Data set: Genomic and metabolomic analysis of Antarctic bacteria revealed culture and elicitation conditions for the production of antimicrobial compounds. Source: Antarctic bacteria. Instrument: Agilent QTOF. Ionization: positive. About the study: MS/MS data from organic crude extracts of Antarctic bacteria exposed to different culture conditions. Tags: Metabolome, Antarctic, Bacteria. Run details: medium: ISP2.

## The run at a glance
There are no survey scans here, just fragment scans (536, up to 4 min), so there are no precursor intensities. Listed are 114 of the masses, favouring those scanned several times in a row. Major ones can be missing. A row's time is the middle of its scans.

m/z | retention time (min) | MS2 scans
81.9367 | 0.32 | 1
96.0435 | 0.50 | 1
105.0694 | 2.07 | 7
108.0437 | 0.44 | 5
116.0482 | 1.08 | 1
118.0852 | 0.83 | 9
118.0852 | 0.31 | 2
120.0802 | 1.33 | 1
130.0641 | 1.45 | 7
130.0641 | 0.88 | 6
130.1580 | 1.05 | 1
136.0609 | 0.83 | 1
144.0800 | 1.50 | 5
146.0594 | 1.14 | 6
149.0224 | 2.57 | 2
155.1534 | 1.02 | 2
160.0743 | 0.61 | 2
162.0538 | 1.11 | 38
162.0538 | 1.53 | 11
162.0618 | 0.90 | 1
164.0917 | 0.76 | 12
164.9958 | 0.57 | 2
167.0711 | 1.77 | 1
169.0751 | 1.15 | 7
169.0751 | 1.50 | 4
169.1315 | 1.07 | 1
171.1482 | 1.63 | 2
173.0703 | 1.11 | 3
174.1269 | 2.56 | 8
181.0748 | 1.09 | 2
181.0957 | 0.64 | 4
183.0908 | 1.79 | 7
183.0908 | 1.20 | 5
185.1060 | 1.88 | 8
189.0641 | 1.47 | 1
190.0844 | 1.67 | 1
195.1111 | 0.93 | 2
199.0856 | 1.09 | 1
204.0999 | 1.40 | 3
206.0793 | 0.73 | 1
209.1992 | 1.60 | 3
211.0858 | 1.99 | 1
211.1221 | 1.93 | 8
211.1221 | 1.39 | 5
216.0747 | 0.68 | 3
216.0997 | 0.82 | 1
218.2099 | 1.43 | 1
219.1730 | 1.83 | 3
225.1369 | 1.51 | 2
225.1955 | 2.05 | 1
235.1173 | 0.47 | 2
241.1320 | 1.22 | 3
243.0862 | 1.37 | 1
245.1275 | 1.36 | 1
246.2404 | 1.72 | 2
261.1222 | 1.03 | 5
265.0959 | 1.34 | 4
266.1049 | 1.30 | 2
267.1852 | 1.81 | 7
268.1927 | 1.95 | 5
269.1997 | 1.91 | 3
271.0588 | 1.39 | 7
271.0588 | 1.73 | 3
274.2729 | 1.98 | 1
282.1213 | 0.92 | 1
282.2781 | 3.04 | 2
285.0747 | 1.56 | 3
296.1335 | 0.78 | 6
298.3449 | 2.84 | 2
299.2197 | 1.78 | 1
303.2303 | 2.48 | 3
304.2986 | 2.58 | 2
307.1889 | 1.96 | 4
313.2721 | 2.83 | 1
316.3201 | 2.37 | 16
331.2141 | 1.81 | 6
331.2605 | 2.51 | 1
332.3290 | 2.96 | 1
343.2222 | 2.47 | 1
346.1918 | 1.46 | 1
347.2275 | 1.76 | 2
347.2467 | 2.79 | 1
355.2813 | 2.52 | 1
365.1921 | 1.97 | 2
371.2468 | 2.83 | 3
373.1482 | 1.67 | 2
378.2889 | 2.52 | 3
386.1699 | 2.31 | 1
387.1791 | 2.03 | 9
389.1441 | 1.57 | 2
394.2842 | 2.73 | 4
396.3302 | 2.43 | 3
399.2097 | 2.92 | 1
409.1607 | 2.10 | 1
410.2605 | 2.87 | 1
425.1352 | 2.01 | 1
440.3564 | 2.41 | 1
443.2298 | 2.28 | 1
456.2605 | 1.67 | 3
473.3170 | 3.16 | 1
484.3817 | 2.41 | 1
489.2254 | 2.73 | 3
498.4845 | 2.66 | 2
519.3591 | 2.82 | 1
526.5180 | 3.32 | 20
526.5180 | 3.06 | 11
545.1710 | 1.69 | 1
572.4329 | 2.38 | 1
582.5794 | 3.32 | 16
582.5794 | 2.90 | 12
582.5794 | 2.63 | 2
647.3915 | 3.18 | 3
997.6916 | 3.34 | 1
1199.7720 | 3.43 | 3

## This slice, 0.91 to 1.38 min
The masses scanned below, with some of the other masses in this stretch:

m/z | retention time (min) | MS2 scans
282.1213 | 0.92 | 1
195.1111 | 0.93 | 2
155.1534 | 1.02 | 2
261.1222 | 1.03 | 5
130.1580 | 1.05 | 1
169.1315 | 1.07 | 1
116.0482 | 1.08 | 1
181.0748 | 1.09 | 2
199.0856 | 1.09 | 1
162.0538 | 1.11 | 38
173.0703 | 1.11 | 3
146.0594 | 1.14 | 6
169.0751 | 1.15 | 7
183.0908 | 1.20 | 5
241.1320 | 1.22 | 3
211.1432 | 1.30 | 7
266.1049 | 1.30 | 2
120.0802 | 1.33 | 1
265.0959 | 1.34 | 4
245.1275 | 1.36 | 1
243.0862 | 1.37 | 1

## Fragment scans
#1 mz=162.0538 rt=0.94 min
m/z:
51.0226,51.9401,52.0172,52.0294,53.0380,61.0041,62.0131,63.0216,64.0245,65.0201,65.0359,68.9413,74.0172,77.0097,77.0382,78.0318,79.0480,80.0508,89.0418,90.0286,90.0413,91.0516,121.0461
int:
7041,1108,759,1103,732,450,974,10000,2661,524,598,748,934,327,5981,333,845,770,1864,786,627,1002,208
Ion formula probably C9H8NO2+. Another ion of the same compound would help confirm this.
Peak assignments: 51.0226 C4H3+; 52.0172 C3H2N+; 53.0380 C4H5+; 63.0216 C5H3+ (C4H5NO2 lost); 77.0382 C6H5+ (C3H3NO2 lost); 80.0508 C5H6N+ (C4H2O2 lost)

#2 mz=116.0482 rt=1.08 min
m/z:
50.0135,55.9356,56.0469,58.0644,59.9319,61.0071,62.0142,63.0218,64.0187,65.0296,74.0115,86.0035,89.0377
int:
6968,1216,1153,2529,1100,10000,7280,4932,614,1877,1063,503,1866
Ion formula probably C8H6N+. Possibly formed in the source.
Peak assignments: 63.0218 C5H3+ (C3H3N lost); 89.0377 C7H5+ (HCN lost)

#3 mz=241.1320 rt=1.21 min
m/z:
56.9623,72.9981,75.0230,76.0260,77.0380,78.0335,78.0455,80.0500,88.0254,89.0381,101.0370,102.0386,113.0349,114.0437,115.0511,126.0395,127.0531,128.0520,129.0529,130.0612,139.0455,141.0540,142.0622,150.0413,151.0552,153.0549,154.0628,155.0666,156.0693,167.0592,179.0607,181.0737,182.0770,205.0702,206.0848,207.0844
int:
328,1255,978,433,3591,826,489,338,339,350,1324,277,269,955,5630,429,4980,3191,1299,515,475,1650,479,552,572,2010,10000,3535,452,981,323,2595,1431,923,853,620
C15H17N2O+; most likely C15H16N2O as [M+H]+. No structure assigned. Some main peaks are unassigned, so the spectrum may be mixed.

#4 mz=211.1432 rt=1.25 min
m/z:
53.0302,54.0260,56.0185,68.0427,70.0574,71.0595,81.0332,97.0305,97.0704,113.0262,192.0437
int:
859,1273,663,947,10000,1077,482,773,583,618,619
Ion formula probably C11H19N2O2+. This scan alone may not settle the call. Some main peaks are unassigned, so the spectrum may be mixed.

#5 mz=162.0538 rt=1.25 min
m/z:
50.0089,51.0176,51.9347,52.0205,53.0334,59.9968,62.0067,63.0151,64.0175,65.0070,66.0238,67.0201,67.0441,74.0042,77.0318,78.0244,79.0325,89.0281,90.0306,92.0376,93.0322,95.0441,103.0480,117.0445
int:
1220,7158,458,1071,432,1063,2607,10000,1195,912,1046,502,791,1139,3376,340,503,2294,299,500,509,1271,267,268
The ion is C9H8NO2+. This scan alone may not settle the call. Some main peaks are unassigned, so the spectrum may be mixed.

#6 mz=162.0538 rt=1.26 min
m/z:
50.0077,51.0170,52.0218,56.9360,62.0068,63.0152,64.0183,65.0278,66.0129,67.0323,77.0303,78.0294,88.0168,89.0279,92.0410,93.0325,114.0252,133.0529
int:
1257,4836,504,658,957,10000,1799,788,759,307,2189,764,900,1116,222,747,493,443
The ion is C9H8NO2+. This scan alone may not settle the call. Some main peaks are unassigned, so the spectrum may be mixed.

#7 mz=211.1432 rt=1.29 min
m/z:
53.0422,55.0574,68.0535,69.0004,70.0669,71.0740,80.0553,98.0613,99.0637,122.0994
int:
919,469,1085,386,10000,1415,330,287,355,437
The ion is C11H19N2O2+. This scan alone may not settle the call. Some main peaks are unassigned, so the spectrum may be mixed.

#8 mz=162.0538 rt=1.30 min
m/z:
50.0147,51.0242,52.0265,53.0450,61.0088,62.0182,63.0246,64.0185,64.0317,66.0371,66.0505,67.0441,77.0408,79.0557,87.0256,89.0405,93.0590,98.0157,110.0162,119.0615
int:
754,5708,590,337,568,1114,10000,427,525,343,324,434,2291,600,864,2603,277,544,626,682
The ion is C9H8NO2+. Another ion of the same compound would help confirm this. Some main peaks are unassigned, so the spectrum may be mixed.

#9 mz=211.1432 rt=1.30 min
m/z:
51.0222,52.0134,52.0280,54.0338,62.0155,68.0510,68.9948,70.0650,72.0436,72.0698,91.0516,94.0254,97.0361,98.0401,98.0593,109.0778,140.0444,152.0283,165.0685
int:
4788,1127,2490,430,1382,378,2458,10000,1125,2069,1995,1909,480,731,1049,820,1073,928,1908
C11H19N2O2+; most likely C11H18N2O2 as [M+H]+. No structure assigned.
Ranked candidates for C11H18N2O2 [M+H]+: Cyclo(proline-leucine), CC(C)CC1NC(=O)C2CCCN2C1=O (19%); none of these (81%)
Peak assignments: 51.0222 C4H3+; 70.0650 C4H8N+; 72.0436 C3H6NO+; 98.0593 C5H8NO+

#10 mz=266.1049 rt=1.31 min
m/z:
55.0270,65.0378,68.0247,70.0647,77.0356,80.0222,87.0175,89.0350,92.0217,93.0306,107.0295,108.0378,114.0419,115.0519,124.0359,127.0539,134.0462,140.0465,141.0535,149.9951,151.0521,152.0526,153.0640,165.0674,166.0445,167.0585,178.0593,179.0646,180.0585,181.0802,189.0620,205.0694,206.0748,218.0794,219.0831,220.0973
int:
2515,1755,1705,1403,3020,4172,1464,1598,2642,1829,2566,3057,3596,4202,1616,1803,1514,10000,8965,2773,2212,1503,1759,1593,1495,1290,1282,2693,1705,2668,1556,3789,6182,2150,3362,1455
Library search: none. Formula: undetermined. Small ions: 127.0539 C10H7+, 70.0647 C4H8N+.

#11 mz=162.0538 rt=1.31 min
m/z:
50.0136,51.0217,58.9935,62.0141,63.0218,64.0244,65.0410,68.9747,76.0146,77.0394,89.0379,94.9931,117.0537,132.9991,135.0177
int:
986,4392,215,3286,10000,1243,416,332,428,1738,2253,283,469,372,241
The ion is C9H8NO2+.
Peak assignments: 51.0217 C4H3+; 63.0218 C5H3+ (C4H5NO2 lost); 77.0394 C6H5+ (C3H3NO2 lost); 89.0379 C7H5+ (C2H3NO2 lost)

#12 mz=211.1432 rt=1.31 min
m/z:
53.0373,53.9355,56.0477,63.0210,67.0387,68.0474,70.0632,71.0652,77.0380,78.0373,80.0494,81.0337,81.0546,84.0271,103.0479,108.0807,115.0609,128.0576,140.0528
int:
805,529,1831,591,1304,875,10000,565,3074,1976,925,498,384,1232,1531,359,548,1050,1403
C11H19N2O2+; most likely C11H18N2O2 as [M+H]+. No structure assigned. Some main peaks are unassigned, so the spectrum may be mixed.

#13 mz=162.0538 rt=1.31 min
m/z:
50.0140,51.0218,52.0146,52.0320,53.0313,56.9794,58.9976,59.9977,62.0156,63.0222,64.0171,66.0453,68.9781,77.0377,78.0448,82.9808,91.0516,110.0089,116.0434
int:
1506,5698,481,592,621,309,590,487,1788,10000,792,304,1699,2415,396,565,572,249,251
Ion formula probably C9H8NO2+.
Peak assignments: 51.0218 C4H3+; 63.0222 C5H3+ (C4H5NO2 lost); 64.0171 C4H2N+ (C5H6O2 lost); 77.0377 C6H5+ (C3H3NO2 lost)

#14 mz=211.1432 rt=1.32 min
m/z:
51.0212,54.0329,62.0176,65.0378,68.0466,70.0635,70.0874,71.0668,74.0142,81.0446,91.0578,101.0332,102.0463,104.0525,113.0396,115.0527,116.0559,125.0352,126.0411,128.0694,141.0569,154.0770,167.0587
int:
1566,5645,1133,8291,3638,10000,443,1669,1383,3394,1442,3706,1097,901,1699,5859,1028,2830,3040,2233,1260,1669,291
Ion formula probably C11H19N2O2+.
Ranked candidates for C11H18N2O2 [M+H]+: Cyclo(proline-leucine), CC(C)CC1NC(=O)C2CCCN2C1=O (13%); none of these (87%)
Peak assignments: 51.0212 C4H3+; 54.0329 C3H4N+; 65.0378 C5H5+; 70.0635 C4H8N+; 81.0446 C4H5N2+; 101.0332 C3H5N2O2+; 113.0396 C9H5+; 115.0527 C9H7+; 125.0352 C5H5N2O2+ (C6H14 lost); 128.0694 C6H10NO2+ (C5H9N lost)

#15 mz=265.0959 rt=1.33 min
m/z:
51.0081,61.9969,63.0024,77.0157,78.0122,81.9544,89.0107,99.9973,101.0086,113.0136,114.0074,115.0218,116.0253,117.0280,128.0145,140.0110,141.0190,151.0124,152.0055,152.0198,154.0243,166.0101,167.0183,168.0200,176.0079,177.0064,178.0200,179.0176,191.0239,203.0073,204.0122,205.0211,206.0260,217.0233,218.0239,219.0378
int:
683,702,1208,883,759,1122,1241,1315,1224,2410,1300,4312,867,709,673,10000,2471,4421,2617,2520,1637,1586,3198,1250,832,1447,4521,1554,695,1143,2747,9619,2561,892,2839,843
Ion formula probably C16H13N2O2+. This scan alone may not settle the call. Some main peaks are unassigned, so the spectrum may be mixed.

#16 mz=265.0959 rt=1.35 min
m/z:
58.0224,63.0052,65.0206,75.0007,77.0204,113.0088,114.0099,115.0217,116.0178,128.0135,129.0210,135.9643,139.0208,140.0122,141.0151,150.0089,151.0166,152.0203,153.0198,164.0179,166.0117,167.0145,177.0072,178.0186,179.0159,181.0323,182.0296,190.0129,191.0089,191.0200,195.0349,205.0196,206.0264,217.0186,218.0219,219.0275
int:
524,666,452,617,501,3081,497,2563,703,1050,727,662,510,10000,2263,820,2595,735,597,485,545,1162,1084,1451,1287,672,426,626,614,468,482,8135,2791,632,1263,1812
Ion formula probably C16H13N2O2+. This scan alone may not settle the call. Some main peaks are unassigned, so the spectrum may be mixed.

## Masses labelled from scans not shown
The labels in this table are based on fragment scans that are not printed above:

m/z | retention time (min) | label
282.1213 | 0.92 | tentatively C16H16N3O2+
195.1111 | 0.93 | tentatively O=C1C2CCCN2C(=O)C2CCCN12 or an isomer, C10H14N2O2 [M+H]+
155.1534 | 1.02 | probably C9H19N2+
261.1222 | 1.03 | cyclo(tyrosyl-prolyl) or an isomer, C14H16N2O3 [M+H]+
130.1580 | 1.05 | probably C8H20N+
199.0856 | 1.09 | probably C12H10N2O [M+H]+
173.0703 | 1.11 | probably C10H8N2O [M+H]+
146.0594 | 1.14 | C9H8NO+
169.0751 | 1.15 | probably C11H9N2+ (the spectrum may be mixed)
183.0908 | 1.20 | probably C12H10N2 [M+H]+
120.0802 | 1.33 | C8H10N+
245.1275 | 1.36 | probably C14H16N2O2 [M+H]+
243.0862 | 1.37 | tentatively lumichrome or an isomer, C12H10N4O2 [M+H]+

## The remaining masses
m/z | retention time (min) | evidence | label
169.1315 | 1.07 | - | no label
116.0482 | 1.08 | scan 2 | tentatively C8H6N+
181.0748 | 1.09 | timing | probably [M+H-H2O]+ of the molecule that gives 199.0856 (C12H10N2O)
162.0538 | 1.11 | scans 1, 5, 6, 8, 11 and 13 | tentatively C9H8NO2+
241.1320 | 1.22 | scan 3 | probably C15H16N2O [M+H]+ (the spectrum may be mixed)
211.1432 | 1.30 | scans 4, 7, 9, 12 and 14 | probably C11H18N2O2 [M+H]+
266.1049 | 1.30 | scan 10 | no label
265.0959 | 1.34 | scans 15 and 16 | tentatively C16H13N2O2+ (the spectrum may be mixed)

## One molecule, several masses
- At 1.09 min, 2 masses probably come from one molecule, C12H10N2O: 199.0856 [M+H]+ and 181.0748 [M+H-H2O]+.